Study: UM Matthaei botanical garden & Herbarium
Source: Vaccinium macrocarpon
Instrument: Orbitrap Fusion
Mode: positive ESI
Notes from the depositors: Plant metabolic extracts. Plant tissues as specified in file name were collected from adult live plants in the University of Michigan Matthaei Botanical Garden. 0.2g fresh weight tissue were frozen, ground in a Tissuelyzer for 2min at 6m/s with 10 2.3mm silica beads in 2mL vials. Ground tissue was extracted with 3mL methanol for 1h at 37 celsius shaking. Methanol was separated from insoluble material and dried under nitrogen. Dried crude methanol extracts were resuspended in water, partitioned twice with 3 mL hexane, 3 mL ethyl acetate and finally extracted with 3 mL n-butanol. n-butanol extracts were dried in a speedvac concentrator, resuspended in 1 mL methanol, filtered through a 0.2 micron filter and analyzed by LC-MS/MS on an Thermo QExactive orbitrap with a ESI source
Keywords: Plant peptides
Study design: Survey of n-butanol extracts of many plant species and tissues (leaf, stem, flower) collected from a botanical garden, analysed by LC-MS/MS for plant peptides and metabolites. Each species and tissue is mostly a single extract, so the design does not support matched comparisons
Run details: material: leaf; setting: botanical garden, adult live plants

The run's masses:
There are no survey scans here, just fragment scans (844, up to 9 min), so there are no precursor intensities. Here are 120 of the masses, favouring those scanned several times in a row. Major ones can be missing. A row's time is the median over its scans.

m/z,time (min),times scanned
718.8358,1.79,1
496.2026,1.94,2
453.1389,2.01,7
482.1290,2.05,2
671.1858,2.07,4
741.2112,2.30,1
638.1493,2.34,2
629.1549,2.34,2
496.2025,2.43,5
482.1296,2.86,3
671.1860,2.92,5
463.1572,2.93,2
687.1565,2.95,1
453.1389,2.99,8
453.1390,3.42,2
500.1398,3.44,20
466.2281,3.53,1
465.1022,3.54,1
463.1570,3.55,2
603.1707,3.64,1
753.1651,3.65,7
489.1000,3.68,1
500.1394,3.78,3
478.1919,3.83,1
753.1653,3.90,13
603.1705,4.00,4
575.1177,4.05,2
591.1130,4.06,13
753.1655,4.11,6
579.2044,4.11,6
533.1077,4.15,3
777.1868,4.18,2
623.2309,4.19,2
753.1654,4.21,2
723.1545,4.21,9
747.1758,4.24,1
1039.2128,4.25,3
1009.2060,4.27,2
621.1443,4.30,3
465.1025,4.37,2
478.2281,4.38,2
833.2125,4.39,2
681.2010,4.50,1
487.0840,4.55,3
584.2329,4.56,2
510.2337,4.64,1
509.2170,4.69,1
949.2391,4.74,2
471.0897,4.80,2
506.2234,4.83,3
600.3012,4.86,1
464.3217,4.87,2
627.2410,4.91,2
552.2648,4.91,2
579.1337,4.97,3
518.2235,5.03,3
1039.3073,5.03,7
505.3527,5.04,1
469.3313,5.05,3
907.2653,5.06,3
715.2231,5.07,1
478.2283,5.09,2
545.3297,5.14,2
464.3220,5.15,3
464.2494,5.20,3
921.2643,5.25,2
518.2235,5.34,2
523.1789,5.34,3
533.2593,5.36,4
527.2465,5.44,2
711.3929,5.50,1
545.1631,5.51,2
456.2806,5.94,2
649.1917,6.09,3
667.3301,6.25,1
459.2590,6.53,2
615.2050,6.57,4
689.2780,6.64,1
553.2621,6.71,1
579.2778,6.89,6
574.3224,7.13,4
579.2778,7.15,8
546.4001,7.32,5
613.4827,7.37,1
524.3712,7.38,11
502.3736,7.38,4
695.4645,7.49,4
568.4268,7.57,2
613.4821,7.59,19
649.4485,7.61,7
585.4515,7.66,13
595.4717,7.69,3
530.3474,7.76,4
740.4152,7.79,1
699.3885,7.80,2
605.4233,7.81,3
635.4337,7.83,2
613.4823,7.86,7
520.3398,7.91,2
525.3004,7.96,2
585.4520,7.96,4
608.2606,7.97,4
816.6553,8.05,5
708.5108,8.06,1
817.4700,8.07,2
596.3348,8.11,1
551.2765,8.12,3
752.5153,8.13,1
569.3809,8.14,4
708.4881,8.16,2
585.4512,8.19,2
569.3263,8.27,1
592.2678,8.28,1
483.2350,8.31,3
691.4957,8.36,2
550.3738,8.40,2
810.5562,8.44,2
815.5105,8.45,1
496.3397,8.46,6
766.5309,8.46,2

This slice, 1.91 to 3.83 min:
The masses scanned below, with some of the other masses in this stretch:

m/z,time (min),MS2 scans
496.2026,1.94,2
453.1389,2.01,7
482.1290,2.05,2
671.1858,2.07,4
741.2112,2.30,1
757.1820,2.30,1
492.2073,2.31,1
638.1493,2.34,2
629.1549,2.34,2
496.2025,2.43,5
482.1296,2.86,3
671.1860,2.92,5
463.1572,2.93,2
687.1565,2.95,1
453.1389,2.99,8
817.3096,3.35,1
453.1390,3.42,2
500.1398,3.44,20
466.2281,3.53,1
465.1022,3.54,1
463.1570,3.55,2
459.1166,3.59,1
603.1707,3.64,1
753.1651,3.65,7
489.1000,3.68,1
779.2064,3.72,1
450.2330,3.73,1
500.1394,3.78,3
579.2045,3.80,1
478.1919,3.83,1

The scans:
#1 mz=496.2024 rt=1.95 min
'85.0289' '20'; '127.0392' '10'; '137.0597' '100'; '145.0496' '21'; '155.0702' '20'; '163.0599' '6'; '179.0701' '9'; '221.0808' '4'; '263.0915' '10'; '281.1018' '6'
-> Ion C20H34NO13+, likely [M+NH4]+ of C20H30O13; structure open. Likely class: Organooxygen compounds.
Peak formulas, by exact mass:
85.0289: C4H5O2+
127.0392: C6H7O3+
137.0597: C8H9O2+
145.0496: C6H9O4+
155.0702: C8H11O3+
163.0599: C6H11O5+
179.0701: C10H11O3+
221.0808: C12H13O4+
263.0915: C14H15O5+

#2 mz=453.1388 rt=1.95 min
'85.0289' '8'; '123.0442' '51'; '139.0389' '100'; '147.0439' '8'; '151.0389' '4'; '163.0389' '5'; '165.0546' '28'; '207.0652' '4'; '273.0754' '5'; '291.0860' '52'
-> Ion C21H25O11+, likely [M+H]+ of C21H24O11; structure open. Likely class: Flavonoids.
Candidates for C21H24O11 [M+H]+, with the chance of each:
Catechin 7-O-glucopyranoside, OCC1OC(Oc2cc(O)c3c(c2)OC(c2ccc(O)c(O)c2)C(O)C3)C(O)C(O)C1O (50%)
Catechin-5-O-glucoside, OCC1OC(Oc2cc(O)cc3c2CC(O)C(c2ccc(O)c(O)c2)O3)C(O)C(O)C1O (17%)
Catechin 4'-O-glucopyranoside, OCC1OC(Oc2ccc(C3Oc4cc(O)cc(O)c4CC3O)cc2O)C(O)C(O)C1O (7%)
Catechin 3'-glucoside, OCC1OC(Oc2cc(C3Oc4cc(O)cc(O)c4CC3O)ccc2O)C(O)C(O)C1O (5%)
something else (21%)
Peak formulas, by exact mass:
85.0289: C4H5O2+
123.0442: C7H7O2+
139.0389: C7H7O3+
147.0439: C9H7O2+
163.0389: C9H7O3+
165.0546: C9H9O3+
273.0754: C15H13O5+
291.0860: C15H15O6+

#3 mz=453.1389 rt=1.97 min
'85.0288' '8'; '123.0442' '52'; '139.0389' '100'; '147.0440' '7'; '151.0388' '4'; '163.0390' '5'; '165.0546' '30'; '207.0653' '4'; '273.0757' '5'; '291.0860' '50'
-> Ion C21H25O11+, likely [M+H]+ of C21H24O11; structure open. Likely class: Flavonoids.
Candidates for C21H24O11 [M+H]+, with the chance of each:
Catechin 7-O-glucopyranoside, OCC1OC(Oc2cc(O)c3c(c2)OC(c2ccc(O)c(O)c2)C(O)C3)C(O)C(O)C1O (50%)
Catechin-5-O-glucoside, OCC1OC(Oc2cc(O)cc3c2CC(O)C(c2ccc(O)c(O)c2)O3)C(O)C(O)C1O (17%)
Catechin 4'-O-glucopyranoside, OCC1OC(Oc2ccc(C3Oc4cc(O)cc(O)c4CC3O)cc2O)C(O)C(O)C1O (7%)
Catechin 3'-glucoside, OCC1OC(Oc2cc(C3Oc4cc(O)cc(O)c4CC3O)ccc2O)C(O)C(O)C1O (5%)
something else (21%)
Peak formulas, by exact mass:
85.0288: C4H5O2+
123.0442: C7H7O2+
139.0389: C7H7O3+
147.0440: C9H7O2+
151.0388: C8H7O3+
163.0390: C9H7O3+
165.0546: C9H9O3+
273.0757: C15H13O5+
291.0860: C15H15O6+

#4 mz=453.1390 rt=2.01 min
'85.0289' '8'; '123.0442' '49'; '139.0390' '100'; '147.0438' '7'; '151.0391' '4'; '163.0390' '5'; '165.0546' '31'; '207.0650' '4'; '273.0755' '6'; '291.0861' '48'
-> Ion C21H25O11+, likely [M+H]+ of C21H24O11; structure open. Likely class: Flavonoids.
Candidates for C21H24O11 [M+H]+, with the chance of each:
Catechin 7-O-glucopyranoside, OCC1OC(Oc2cc(O)c3c(c2)OC(c2ccc(O)c(O)c2)C(O)C3)C(O)C(O)C1O (50%)
Catechin-5-O-glucoside, OCC1OC(Oc2cc(O)cc3c2CC(O)C(c2ccc(O)c(O)c2)O3)C(O)C(O)C1O (17%)
Catechin 4'-O-glucopyranoside, OCC1OC(Oc2ccc(C3Oc4cc(O)cc(O)c4CC3O)cc2O)C(O)C(O)C1O (7%)
Catechin 3'-glucoside, OCC1OC(Oc2cc(C3Oc4cc(O)cc(O)c4CC3O)ccc2O)C(O)C(O)C1O (5%)
something else (21%)
Peak formulas, by exact mass:
85.0289: C4H5O2+
123.0442: C7H7O2+
139.0390: C7H7O3+
147.0438: C9H7O2+
163.0390: C9H7O3+
165.0546: C9H9O3+
273.0755: C15H13O5+
291.0861: C15H15O6+

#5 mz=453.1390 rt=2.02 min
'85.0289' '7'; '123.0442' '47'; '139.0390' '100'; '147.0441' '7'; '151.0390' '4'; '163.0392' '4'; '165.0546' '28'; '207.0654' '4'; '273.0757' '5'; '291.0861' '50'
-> Ion C21H25O11+, likely [M+H]+ of C21H24O11; structure open. Likely class: Flavonoids.
Candidates for C21H24O11 [M+H]+, with the chance of each:
Catechin 7-O-glucopyranoside, OCC1OC(Oc2cc(O)c3c(c2)OC(c2ccc(O)c(O)c2)C(O)C3)C(O)C(O)C1O (50%)
Catechin-5-O-glucoside, OCC1OC(Oc2cc(O)cc3c2CC(O)C(c2ccc(O)c(O)c2)O3)C(O)C(O)C1O (17%)
Catechin 4'-O-glucopyranoside, OCC1OC(Oc2ccc(C3Oc4cc(O)cc(O)c4CC3O)cc2O)C(O)C(O)C1O (7%)
Catechin 3'-glucoside, OCC1OC(Oc2cc(C3Oc4cc(O)cc(O)c4CC3O)ccc2O)C(O)C(O)C1O (5%)
something else (21%)
Peak formulas, by exact mass:
85.0289: C4H5O2+
123.0442: C7H7O2+
139.0390: C7H7O3+
147.0441: C9H7O2+
151.0390: C8H7O3+
165.0546: C9H9O3+
273.0757: C15H13O5+
291.0861: C15H15O6+

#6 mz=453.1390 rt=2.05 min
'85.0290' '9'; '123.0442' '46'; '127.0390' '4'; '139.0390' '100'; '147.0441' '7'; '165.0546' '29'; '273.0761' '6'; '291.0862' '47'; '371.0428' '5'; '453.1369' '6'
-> Ion C21H25O11+, likely [M+H]+ of C21H24O11; structure open. Likely class: Flavonoids.
Candidates for C21H24O11 [M+H]+, with the chance of each:
Catechin 7-O-glucopyranoside, OCC1OC(Oc2cc(O)c3c(c2)OC(c2ccc(O)c(O)c2)C(O)C3)C(O)C(O)C1O (50%)
Catechin-5-O-glucoside, OCC1OC(Oc2cc(O)cc3c2CC(O)C(c2ccc(O)c(O)c2)O3)C(O)C(O)C1O (17%)
Catechin 4'-O-glucopyranoside, OCC1OC(Oc2ccc(C3Oc4cc(O)cc(O)c4CC3O)cc2O)C(O)C(O)C1O (7%)
Catechin 3'-glucoside, OCC1OC(Oc2cc(C3Oc4cc(O)cc(O)c4CC3O)ccc2O)C(O)C(O)C1O (5%)
something else (21%)
Peak formulas, by exact mass:
85.0290: C4H5O2+
123.0442: C7H7O2+
127.0390: C6H7O3+
139.0390: C7H7O3+
147.0441: C9H7O2+
165.0546: C9H9O3+
273.0761: C15H13O5+
291.0862: C15H15O6+
453.1369: C21H25O11+ (precursor)

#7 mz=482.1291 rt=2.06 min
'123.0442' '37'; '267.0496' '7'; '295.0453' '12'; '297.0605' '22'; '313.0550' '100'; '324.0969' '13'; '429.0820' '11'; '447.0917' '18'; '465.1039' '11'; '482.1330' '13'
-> Ion C21H24NO12+, likely [M+NH4]+ of C21H20O12; structure open. Likely class: Flavonoids.
Peak formulas, by exact mass:
123.0442: C7H7O2+
267.0496: C12H11O7+
295.0453: C13H11O8+
297.0605: C13H13O8+
313.0550: C13H13O9+
429.0820: C21H17O10+ (loss of 2 H2O + NH3)
447.0917: C21H19O11+ (loss of H2O + NH3)
465.1039: C21H21O12+ (loss of NH3)
482.1330: C21H24NO12+ (precursor)

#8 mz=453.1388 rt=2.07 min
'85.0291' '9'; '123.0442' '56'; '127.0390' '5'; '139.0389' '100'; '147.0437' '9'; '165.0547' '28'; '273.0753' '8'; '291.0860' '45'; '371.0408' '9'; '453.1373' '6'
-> Ion C21H25O11+, likely [M+H]+ of C21H24O11; structure open. Likely class: Flavonoids.
Candidates for C21H24O11 [M+H]+, with the chance of each:
Catechin 7-O-glucopyranoside, OCC1OC(Oc2cc(O)c3c(c2)OC(c2ccc(O)c(O)c2)C(O)C3)C(O)C(O)C1O (50%)
Catechin-5-O-glucoside, OCC1OC(Oc2cc(O)cc3c2CC(O)C(c2ccc(O)c(O)c2)O3)C(O)C(O)C1O (17%)
Catechin 4'-O-glucopyranoside, OCC1OC(Oc2ccc(C3Oc4cc(O)cc(O)c4CC3O)cc2O)C(O)C(O)C1O (7%)
Catechin 3'-glucoside, OCC1OC(Oc2cc(C3Oc4cc(O)cc(O)c4CC3O)ccc2O)C(O)C(O)C1O (5%)
something else (21%)
Peak formulas, by exact mass:
85.0291: C4H5O2+
123.0442: C7H7O2+
127.0390: C6H7O3+
139.0389: C7H7O3+
147.0437: C9H7O2+
165.0547: C9H9O3+
273.0753: C15H13O5+
291.0860: C15H15O6+
453.1373: C21H25O11+ (precursor)

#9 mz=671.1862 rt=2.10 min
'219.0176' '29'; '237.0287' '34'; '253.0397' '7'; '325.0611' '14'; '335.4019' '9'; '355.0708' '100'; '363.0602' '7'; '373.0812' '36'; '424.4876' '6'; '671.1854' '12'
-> Reads as siloxane background ion.

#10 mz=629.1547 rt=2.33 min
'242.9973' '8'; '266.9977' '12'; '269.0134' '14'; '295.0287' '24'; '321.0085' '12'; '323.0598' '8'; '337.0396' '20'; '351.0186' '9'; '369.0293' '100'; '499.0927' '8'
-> Candidate ion formulas, none certain: C27H35O13P2+ 0.15.

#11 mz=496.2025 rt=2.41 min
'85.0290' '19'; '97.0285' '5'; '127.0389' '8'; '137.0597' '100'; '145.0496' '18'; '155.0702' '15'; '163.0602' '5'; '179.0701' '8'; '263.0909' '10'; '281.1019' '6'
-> Ion C20H34NO13+, likely [M+NH4]+ of C20H30O13; structure open. Likely class: Organooxygen compounds.
Peak formulas, by exact mass:
85.0290: C4H5O2+
97.0285: C5H5O2+
127.0389: C6H7O3+
137.0597: C8H9O2+
145.0496: C6H9O4+
155.0702: C8H11O3+
163.0602: C6H11O5+
179.0701: C10H11O3+
263.0909: C14H15O5+

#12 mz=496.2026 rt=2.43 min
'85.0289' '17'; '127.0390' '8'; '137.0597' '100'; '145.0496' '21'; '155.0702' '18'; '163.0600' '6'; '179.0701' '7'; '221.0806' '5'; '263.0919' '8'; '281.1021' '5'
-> Ion C20H34NO13+, likely [M+NH4]+ of C20H30O13; structure open.
Peak formulas, by exact mass:
85.0289: C4H5O2+
127.0390: C6H7O3+
137.0597: C8H9O2+
145.0496: C6H9O4+
155.0702: C8H11O3+
163.0600: C6H11O5+
179.0701: C10H11O3+
221.0806: C12H13O4+
263.0919: C14H15O5+

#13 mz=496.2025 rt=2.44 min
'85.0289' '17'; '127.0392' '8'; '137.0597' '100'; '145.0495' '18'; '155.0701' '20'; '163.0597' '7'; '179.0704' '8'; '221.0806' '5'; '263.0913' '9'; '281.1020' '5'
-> Ion C20H34NO13+, likely [M+NH4]+ of C20H30O13; structure open. Likely class: Organooxygen compounds.
Peak formulas, by exact mass:
85.0289: C4H5O2+
127.0392: C6H7O3+
137.0597: C8H9O2+
145.0495: C6H9O4+
155.0701: C8H11O3+
163.0597: C6H11O5+
179.0704: C10H11O3+
221.0806: C12H13O4+
263.0913: C14H15O5+

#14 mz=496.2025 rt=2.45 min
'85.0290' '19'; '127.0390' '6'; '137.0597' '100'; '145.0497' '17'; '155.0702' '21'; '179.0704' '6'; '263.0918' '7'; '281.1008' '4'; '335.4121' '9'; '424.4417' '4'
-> Ion C20H34NO13+, likely [M+NH4]+ of C20H30O13; structure open.
Peak formulas, by exact mass:
85.0290: C4H5O2+
127.0390: C6H7O3+
137.0597: C8H9O2+
145.0497: C6H9O4+
155.0702: C8H11O3+
179.0704: C10H11O3+
263.0918: C14H15O5+

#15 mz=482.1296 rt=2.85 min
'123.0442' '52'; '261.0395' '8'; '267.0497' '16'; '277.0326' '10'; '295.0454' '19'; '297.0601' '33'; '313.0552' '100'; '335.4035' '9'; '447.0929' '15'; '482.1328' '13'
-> Ion C21H24NO12+, likely [M+NH4]+ of C21H20O12; structure open.
Peak formulas, by exact mass:
123.0442: C7H7O2+
261.0395: C13H9O6+
267.0497: C12H11O7+
295.0454: C13H11O8+
297.0601: C13H13O8+
313.0552: C13H13O9+
447.0929: C21H19O11+ (loss of H2O + NH3)
482.1328: C21H24NO12+ (precursor)

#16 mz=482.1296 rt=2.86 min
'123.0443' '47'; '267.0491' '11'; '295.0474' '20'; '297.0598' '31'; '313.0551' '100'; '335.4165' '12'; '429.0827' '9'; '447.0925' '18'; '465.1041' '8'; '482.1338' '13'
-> Ion C21H24NO12+, likely [M+NH4]+ of C21H20O12; structure open. Likely class: Flavonoids.
Peak formulas, by exact mass:
123.0443: C7H7O2+
267.0491: C12H11O7+
297.0598: C13H13O8+
313.0551: C13H13O9+
429.0827: C21H17O10+ (loss of 2 H2O + NH3)
447.0925: C21H19O11+ (loss of H2O + NH3)
465.1041: C21H21O12+ (loss of NH3)
482.1338: C21H24NO12+ (precursor)

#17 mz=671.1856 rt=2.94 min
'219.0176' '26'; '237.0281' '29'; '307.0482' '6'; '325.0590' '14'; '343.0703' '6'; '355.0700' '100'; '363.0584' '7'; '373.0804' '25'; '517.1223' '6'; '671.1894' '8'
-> Reads as siloxane background ion.

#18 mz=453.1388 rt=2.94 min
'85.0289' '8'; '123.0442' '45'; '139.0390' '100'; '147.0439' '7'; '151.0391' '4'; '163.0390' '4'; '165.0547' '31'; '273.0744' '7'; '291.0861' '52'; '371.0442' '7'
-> Ion C21H25O11+, likely [M+H]+ of C21H24O11; structure open.
Candidates for C21H24O11 [M+H]+, with the chance of each:
Catechin 7-O-glucopyranoside, OCC1OC(Oc2cc(O)c3c(c2)OC(c2ccc(O)c(O)c2)C(O)C3)C(O)C(O)C1O (50%)
Catechin-5-O-glucoside, OCC1OC(Oc2cc(O)cc3c2CC(O)C(c2ccc(O)c(O)c2)O3)C(O)C(O)C1O (17%)
Catechin 4'-O-glucopyranoside, OCC1OC(Oc2ccc(C3Oc4cc(O)cc(O)c4CC3O)cc2O)C(O)C(O)C1O (7%)
Catechin 3'-glucoside, OCC1OC(Oc2cc(C3Oc4cc(O)cc(O)c4CC3O)ccc2O)C(O)C(O)C1O (5%)
something else (21%)
Peak formulas, by exact mass:
85.0289: C4H5O2+
123.0442: C7H7O2+
139.0390: C7H7O3+
147.0439: C9H7O2+
163.0390: C9H7O3+
165.0547: C9H9O3+
291.0861: C15H15O6+

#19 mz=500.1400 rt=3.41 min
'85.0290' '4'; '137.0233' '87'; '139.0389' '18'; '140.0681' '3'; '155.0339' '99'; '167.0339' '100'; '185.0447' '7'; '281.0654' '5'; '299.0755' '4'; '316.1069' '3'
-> Ion C21H26NO13+, likely [M+NH4]+ of C21H22O13; structure open.
Candidates for C21H22O13 [M+NH4]+, with the chance of each:
O=C(O)Cc1c(O)cc(OC2OC(CO)C(O)C(O)C2O)cc1OC(=O)c1ccc(O)c(O)c1 (15%)
O=C(O)Cc1c(O)cc(O)cc1OC1OC(COC(=O)c2ccc(O)c(O)c2)C(O)C(O)C1O (in silico) (4%)
something else (81%)
Peak formulas, by exact mass:
85.0290: C4H5O2+
137.0233: C7H5O3+
139.0389: C7H7O3+
155.0339: C7H7O4+
167.0339: C8H7O4+
185.0447: C8H9O5+
281.0654: C13H13O7+

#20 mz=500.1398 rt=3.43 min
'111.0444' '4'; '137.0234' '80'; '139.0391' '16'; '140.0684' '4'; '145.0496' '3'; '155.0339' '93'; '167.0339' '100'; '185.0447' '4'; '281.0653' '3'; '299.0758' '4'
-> Ion C21H26NO13+, likely [M+NH4]+ of C21H22O13; structure open.
Candidates for C21H22O13 [M+NH4]+, with the chance of each:
O=C(O)Cc1c(O)cc(OC2OC(CO)C(O)C(O)C2O)cc1OC(=O)c1ccc(O)c(O)c1 (15%)
O=C(O)Cc1c(O)cc(O)cc1OC1OC(COC(=O)c2ccc(O)c(O)c2)C(O)C(O)C1O (in silico) (4%)
something else (81%)
Peak formulas, by exact mass:
137.0234: C7H5O3+
139.0391: C7H7O3+
155.0339: C7H7O4+
167.0339: C8H7O4+
185.0447: C8H9O5+

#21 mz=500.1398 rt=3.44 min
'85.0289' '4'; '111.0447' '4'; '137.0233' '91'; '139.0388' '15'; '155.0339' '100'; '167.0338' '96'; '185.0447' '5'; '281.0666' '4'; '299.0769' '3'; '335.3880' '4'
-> Ion C21H26NO13+, likely [M+NH4]+ of C21H22O13; structure open.
Candidates for C21H22O13 [M+NH4]+, with the chance of each:
O=C(O)Cc1c(O)cc(OC2OC(CO)C(O)C(O)C2O)cc1OC(=O)c1ccc(O)c(O)c1 (15%)
O=C(O)Cc1c(O)cc(O)cc1OC1OC(COC(=O)c2ccc(O)c(O)c2)C(O)C(O)C1O (in silico) (4%)
something else (81%)
Peak formulas, by exact mass:
111.0447: C6H7O2+
137.0233: C7H5O3+
139.0388: C7H7O3+
155.0339: C7H7O4+
167.0338: C8H7O4+
185.0447: C8H9O5+

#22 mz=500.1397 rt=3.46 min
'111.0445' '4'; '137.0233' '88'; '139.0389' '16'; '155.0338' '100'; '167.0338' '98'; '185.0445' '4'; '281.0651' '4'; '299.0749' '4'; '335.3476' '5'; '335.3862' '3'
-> Ion C21H26NO13+, likely [M+NH4]+ of C21H22O13; structure open.
Candidates for C21H22O13 [M+NH4]+, with the chance of each:
O=C(O)Cc1c(O)cc(OC2OC(CO)C(O)C(O)C2O)cc1OC(=O)c1ccc(O)c(O)c1 (15%)
O=C(O)Cc1c(O)cc(O)cc1OC1OC(COC(=O)c2ccc(O)c(O)c2)C(O)C(O)C1O (in silico) (4%)
something else (81%)
Peak formulas, by exact mass:
137.0233: C7H5O3+
139.0389: C7H7O3+
155.0338: C7H7O4+
167.0338: C8H7O4+
185.0445: C8H9O5+

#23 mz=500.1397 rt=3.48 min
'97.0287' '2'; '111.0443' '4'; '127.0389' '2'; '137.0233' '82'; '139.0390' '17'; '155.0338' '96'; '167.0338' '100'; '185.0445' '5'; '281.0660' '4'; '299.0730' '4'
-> Ion C21H26NO13+, likely [M+NH4]+ of C21H22O13; structure open.
Candidates for C21H22O13 [M+NH4]+, with the chance of each:
O=C(O)Cc1c(O)cc(OC2OC(CO)C(O)C(O)C2O)cc1OC(=O)c1ccc(O)c(O)c1 (15%)
O=C(O)Cc1c(O)cc(O)cc1OC1OC(COC(=O)c2ccc(O)c(O)c2)C(O)C(O)C1O (in silico) (4%)
something else (81%)
Peak formulas, by exact mass:
111.0443: C6H7O2+
137.0233: C7H5O3+
139.0390: C7H7O3+
155.0338: C7H7O4+
167.0338: C8H7O4+
185.0445: C8H9O5+
281.0660: C13H13O7+

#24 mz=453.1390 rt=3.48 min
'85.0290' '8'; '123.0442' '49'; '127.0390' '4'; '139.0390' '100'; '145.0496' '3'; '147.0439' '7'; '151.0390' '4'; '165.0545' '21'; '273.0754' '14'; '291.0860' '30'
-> Ion C21H25O11+, likely [M+H]+ of C21H24O11; structure open. Likely class: Flavonoids.
Candidates for C21H24O11 [M+H]+, with the chance of each:
Catechin 7-O-glucopyranoside, OCC1OC(Oc2cc(O)c3c(c2)OC(c2ccc(O)c(O)c2)C(O)C3)C(O)C(O)C1O (50%)
Catechin-5-O-glucoside, OCC1OC(Oc2cc(O)cc3c2CC(O)C(c2ccc(O)c(O)c2)O3)C(O)C(O)C1O (17%)
Catechin 4'-O-glucopyranoside, OCC1OC(Oc2ccc(C3Oc4cc(O)cc(O)c4CC3O)cc2O)C(O)C(O)C1O (7%)
Catechin 3'-glucoside, OCC1OC(Oc2cc(C3Oc4cc(O)cc(O)c4CC3O)ccc2O)C(O)C(O)C1O (5%)
something else (21%)
Peak formulas, by exact mass:
85.0290: C4H5O2+
123.0442: C7H7O2+
139.0390: C7H7O3+
147.0439: C9H7O2+
151.0390: C8H7O3+
165.0545: C9H9O3+
273.0754: C15H13O5+
291.0860: C15H15O6+

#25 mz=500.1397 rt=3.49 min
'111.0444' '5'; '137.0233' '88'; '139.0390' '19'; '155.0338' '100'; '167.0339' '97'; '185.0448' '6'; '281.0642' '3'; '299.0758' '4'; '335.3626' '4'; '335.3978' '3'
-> Ion C21H26NO13+, likely [M+NH4]+ of C21H22O13; structure open.
Candidates for C21H22O13 [M+NH4]+, with the chance of each:
O=C(O)Cc1c(O)cc(OC2OC(CO)C(O)C(O)C2O)cc1OC(=O)c1ccc(O)c(O)c1 (15%)
O=C(O)Cc1c(O)cc(O)cc1OC1OC(COC(=O)c2ccc(O)c(O)c2)C(O)C(O)C1O (in silico) (4%)
something else (81%)
Peak formulas, by exact mass:
111.0444: C6H7O2+
137.0233: C7H5O3+
139.0390: C7H7O3+
155.0338: C7H7O4+
167.0339: C8H7O4+
185.0448: C8H9O5+

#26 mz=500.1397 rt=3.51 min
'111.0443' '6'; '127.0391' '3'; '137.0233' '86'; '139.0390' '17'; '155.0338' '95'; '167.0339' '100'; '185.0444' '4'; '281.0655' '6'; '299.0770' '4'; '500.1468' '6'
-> Ion C21H26NO13+, likely [M+NH4]+ of C21H22O13; structure open.
Candidates for C21H22O13 [M+NH4]+, with the chance of each:
O=C(O)Cc1c(O)cc(OC2OC(CO)C(O)C(O)C2O)cc1OC(=O)c1ccc(O)c(O)c1 (15%)
O=C(O)Cc1c(O)cc(O)cc1OC1OC(COC(=O)c2ccc(O)c(O)c2)C(O)C(O)C1O (in silico) (4%)
something else (81%)
Peak formulas, by exact mass:
111.0443: C6H7O2+
137.0233: C7H5O3+
139.0390: C7H7O3+
155.0338: C7H7O4+
167.0339: C8H7O4+
185.0444: C8H9O5+
281.0655: C13H13O7+

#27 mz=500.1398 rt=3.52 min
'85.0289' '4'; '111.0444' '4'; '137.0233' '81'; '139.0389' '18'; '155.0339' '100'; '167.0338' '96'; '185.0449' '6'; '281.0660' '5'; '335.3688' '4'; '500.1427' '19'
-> Ion C21H26NO13+, likely [M+NH4]+ of C21H22O13; structure open.
Candidates for C21H22O13 [M+NH4]+, with the chance of each:
O=C(O)Cc1c(O)cc(OC2OC(CO)C(O)C(O)C2O)cc1OC(=O)c1ccc(O)c(O)c1 (15%)
O=C(O)Cc1c(O)cc(O)cc1OC1OC(COC(=O)c2ccc(O)c(O)c2)C(O)C(O)C1O (in silico) (4%)
something else (81%)
Peak formulas, by exact mass:
85.0289: C4H5O2+
111.0444: C6H7O2+
137.0233: C7H5O3+
139.0389: C7H7O3+
155.0339: C7H7O4+
167.0338: C8H7O4+
185.0449: C8H9O5+
281.0660: C13H13O7+
500.1427: C21H26NO13+ (precursor)

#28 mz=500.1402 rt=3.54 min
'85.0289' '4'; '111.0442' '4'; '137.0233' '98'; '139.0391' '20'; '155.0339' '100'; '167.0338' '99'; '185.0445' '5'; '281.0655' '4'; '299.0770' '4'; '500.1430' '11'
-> Ion C21H26NO13+, likely [M+NH4]+ of C21H22O13; structure open.
Candidates for C21H22O13 [M+NH4]+, with the chance of each:
O=C(O)Cc1c(O)cc(OC2OC(CO)C(O)C(O)C2O)cc1OC(=O)c1ccc(O)c(O)c1 (15%)
O=C(O)Cc1c(O)cc(O)cc1OC1OC(COC(=O)c2ccc(O)c(O)c2)C(O)C(O)C1O (in silico) (4%)
something else (81%)
Peak formulas, by exact mass:
111.0442: C6H7O2+
137.0233: C7H5O3+
139.0391: C7H7O3+
155.0339: C7H7O4+
167.0338: C8H7O4+
185.0445: C8H9O5+
299.0770: C13H15O8+
500.1430: C21H26NO13+ (precursor)

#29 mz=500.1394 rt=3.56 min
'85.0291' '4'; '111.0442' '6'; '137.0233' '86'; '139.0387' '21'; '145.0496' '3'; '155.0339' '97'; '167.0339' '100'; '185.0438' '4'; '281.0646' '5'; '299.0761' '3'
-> Ion C21H26NO13+, likely [M+NH4]+ of C21H22O13; structure open.
Candidates for C21H22O13 [M+NH4]+, with the chance of each:
O=C(O)Cc1c(O)cc(OC2OC(CO)C(O)C(O)C2O)cc1OC(=O)c1ccc(O)c(O)c1 (15%)
O=C(O)Cc1c(O)cc(O)cc1OC1OC(COC(=O)c2ccc(O)c(O)c2)C(O)C(O)C1O (in silico) (4%)
something else (81%)
Peak formulas, by exact mass:
111.0442: C6H7O2+
137.0233: C7H5O3+
139.0387: C7H7O3+
155.0339: C7H7O4+
167.0339: C8H7O4+
185.0438: C8H9O5+
281.0646: C13H13O7+

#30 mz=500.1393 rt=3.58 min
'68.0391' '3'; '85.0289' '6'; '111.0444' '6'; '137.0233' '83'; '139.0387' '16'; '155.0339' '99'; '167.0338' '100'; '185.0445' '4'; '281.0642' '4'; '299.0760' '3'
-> Ion C21H26NO13+, likely [M+NH4]+ of C21H22O13; structure open.
Candidates for C21H22O13 [M+NH4]+, with the chance of each:
O=C(O)Cc1c(O)cc(OC2OC(CO)C(O)C(O)C2O)cc1OC(=O)c1ccc(O)c(O)c1 (15%)
O=C(O)Cc1c(O)cc(O)cc1OC1OC(COC(=O)c2ccc(O)c(O)c2)C(O)C(O)C1O (in silico) (4%)
something else (81%)
Peak formulas, by exact mass:
85.0289: C4H5O2+
111.0444: C6H7O2+
137.0233: C7H5O3+
139.0387: C7H7O3+
155.0339: C7H7O4+
167.0338: C8H7O4+
185.0445: C8H9O5+

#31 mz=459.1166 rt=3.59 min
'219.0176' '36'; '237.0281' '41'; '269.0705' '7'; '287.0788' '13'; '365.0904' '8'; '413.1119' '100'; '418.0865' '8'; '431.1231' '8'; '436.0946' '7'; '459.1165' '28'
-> Reads as metal adduct ion.

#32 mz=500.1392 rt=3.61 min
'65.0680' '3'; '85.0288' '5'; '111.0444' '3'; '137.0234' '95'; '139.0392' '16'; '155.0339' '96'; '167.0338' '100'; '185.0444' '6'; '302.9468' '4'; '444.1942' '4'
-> Ion C21H26NO13+, likely [M+NH4]+ of C21H22O13; structure open.
Candidates for C21H22O13 [M+NH4]+, with the chance of each:
O=C(O)Cc1c(O)cc(OC2OC(CO)C(O)C(O)C2O)cc1OC(=O)c1ccc(O)c(O)c1 (15%)
O=C(O)Cc1c(O)cc(O)cc1OC1OC(COC(=O)c2ccc(O)c(O)c2)C(O)C(O)C1O (in silico) (4%)
something else (81%)
Peak formulas, by exact mass:
85.0288: C4H5O2+
137.0234: C7H5O3+
139.0392: C7H7O3+
155.0339: C7H7O4+
167.0338: C8H7O4+
185.0444: C8H9O5+

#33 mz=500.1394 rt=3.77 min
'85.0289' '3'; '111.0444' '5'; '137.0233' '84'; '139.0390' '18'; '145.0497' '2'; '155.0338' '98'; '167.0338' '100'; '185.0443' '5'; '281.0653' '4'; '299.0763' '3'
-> Ion C21H26NO13+, likely [M+NH4]+ of C21H22O13; structure open.
Candidates for C21H22O13 [M+NH4]+, with the chance of each:
O=C(O)Cc1c(O)cc(OC2OC(CO)C(O)C(O)C2O)cc1OC(=O)c1ccc(O)c(O)c1 (15%)
O=C(O)Cc1c(O)cc(O)cc1OC1OC(COC(=O)c2ccc(O)c(O)c2)C(O)C(O)C1O (in silico) (4%)
something else (81%)
Peak formulas, by exact mass:
111.0444: C6H7O2+
137.0233: C7H5O3+
139.0390: C7H7O3+
155.0338: C7H7O4+
167.0338: C8H7O4+
185.0443: C8H9O5+
281.0653: C13H13O7+

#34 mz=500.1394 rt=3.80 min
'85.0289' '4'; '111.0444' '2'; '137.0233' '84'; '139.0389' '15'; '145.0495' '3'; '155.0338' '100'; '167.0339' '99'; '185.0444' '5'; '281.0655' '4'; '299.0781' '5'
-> Ion C21H26NO13+, likely [M+NH4]+ of C21H22O13; structure open.
Candidates for C21H22O13 [M+NH4]+, with the chance of each:
O=C(O)Cc1c(O)cc(OC2OC(CO)C(O)C(O)C2O)cc1OC(=O)c1ccc(O)c(O)c1 (15%)
O=C(O)Cc1c(O)cc(O)cc1OC1OC(COC(=O)c2ccc(O)c(O)c2)C(O)C(O)C1O (in silico) (4%)
something else (81%)
Peak formulas, by exact mass:
137.0233: C7H5O3+
139.0389: C7H7O3+
155.0338: C7H7O4+
167.0339: C8H7O4+
185.0444: C8H9O5+

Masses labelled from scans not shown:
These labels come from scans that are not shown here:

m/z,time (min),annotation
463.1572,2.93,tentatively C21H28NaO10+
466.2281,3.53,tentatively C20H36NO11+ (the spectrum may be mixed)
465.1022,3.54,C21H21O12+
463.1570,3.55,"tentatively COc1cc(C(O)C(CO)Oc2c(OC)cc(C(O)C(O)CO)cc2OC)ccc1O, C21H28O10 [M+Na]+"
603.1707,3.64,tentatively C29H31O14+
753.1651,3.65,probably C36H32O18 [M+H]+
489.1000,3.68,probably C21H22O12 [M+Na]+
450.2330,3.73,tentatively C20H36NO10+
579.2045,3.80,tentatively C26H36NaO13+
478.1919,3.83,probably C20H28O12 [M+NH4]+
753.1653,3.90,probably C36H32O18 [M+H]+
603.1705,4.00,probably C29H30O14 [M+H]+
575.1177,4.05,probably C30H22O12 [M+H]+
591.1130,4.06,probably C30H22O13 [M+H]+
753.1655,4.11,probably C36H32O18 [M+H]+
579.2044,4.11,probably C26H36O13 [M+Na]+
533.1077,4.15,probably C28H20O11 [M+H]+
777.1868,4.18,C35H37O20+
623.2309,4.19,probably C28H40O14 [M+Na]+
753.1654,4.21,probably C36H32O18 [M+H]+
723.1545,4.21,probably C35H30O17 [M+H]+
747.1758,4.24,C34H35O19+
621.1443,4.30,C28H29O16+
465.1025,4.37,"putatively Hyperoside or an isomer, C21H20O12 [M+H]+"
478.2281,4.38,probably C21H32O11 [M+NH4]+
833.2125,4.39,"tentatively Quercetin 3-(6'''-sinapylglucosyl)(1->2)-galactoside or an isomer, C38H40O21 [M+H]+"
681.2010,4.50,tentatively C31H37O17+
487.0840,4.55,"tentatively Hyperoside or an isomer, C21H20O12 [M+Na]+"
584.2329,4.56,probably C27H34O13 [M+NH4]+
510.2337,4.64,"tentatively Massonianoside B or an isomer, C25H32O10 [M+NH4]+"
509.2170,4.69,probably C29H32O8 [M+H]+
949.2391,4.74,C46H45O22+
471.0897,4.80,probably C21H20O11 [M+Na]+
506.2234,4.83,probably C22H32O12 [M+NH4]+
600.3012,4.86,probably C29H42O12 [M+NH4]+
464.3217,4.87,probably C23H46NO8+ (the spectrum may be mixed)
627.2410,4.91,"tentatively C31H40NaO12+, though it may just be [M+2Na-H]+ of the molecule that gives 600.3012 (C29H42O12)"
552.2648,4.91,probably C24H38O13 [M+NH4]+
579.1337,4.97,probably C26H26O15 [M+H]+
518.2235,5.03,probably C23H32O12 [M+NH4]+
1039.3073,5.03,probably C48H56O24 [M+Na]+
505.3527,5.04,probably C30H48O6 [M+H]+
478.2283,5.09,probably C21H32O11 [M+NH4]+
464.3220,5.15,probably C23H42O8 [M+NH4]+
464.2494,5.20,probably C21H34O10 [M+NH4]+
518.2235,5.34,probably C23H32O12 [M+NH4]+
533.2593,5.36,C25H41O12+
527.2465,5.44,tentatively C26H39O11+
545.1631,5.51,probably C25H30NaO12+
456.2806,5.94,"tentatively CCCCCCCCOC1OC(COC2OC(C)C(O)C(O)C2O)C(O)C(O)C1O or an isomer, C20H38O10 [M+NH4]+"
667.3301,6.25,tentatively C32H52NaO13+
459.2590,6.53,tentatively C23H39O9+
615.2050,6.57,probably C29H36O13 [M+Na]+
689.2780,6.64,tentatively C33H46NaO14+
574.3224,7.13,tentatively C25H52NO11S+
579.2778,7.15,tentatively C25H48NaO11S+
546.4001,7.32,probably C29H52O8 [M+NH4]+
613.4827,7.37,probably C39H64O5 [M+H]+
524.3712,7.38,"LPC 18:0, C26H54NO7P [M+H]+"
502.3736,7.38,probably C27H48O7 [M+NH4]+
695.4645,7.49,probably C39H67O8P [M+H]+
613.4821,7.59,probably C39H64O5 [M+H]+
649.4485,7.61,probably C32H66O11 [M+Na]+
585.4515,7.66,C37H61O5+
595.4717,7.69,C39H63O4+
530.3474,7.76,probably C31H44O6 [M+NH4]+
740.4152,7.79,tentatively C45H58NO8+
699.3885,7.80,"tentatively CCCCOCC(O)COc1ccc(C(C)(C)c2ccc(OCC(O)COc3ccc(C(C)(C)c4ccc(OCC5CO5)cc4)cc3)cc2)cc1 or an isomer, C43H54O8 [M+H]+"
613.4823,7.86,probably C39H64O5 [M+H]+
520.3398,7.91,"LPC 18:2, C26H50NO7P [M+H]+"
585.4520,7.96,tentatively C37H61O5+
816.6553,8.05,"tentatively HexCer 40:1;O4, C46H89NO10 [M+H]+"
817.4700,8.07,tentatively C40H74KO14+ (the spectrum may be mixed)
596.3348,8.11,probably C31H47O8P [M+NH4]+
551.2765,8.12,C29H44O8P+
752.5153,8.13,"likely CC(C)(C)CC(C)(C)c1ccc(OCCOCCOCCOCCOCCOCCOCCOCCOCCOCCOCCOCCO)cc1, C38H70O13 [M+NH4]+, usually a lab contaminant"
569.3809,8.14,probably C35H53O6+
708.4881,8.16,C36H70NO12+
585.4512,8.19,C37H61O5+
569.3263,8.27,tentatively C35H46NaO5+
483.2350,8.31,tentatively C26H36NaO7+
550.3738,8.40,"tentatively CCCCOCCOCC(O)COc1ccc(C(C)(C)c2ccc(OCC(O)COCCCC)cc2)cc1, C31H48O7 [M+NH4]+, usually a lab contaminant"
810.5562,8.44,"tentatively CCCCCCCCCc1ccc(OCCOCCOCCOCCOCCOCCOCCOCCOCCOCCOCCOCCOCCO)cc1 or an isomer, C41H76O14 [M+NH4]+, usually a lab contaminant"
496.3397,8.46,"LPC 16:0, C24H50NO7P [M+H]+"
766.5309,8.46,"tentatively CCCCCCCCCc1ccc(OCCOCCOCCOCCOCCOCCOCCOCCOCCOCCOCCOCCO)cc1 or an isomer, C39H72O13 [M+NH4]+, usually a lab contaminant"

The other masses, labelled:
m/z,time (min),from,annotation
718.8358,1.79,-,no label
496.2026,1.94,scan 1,probably C20H30O13 [M+NH4]+
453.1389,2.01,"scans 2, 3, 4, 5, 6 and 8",probably C21H24O11 [M+H]+
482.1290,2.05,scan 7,probably C21H20O12 [M+NH4]+
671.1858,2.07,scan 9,probably a siloxane background ion
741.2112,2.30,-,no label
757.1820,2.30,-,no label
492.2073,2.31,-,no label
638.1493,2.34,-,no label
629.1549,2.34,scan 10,no label
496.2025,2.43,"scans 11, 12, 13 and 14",probably C20H30O13 [M+NH4]+
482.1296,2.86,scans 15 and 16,probably C21H20O12 [M+NH4]+
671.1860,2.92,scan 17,probably a siloxane background ion
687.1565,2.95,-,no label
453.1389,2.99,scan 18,probably C21H24O11 [M+H]+
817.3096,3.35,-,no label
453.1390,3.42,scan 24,probably C21H24O11 [M+H]+
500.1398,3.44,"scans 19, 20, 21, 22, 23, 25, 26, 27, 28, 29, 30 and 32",probably C21H22O13 [M+NH4]+
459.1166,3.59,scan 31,probably a metal adduct ion
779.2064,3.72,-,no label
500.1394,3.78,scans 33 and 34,probably C21H22O13 [M+NH4]+
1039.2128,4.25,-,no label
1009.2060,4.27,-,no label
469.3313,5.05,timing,probably [M+H-2H2O]+ of the molecule that gives 505.3527 (C30H48O6)
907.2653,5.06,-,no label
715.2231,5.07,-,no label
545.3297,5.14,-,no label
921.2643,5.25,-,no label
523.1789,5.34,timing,probably [M+Na]+ of the molecule that gives 518.2235 (C23H32O12)
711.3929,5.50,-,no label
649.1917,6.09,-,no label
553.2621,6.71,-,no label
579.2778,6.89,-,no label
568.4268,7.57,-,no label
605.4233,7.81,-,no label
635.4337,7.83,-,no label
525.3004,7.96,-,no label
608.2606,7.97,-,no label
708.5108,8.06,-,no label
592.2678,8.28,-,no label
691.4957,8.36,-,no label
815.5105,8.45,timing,"probably [M+Na]+ of the molecule that gives 810.5562 (C41H76O14), usually a lab contaminant"

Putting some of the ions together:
- At 5.04 min, 2 masses probably come from one molecule, C30H48O6: 505.3527 [M+H]+ and 469.3313 [M+H-2H2O]+.
- At 5.34 min, 2 masses probably come from one molecule, C23H32O12: 518.2235 [M+NH4]+ and 523.1789 [M+Na]+.
- At 8.44 min, 2 masses probably come from one molecule, tentatively CCCCCCCCCc1ccc(OCCOCCOCCOCCOCCOCCOCCOCCOCCOCCOCCOCCOCCO)cc1 or an isomer (C41H76O14), usually a lab contaminant: 810.5562 [M+NH4]+ and 815.5105 [M+Na]+.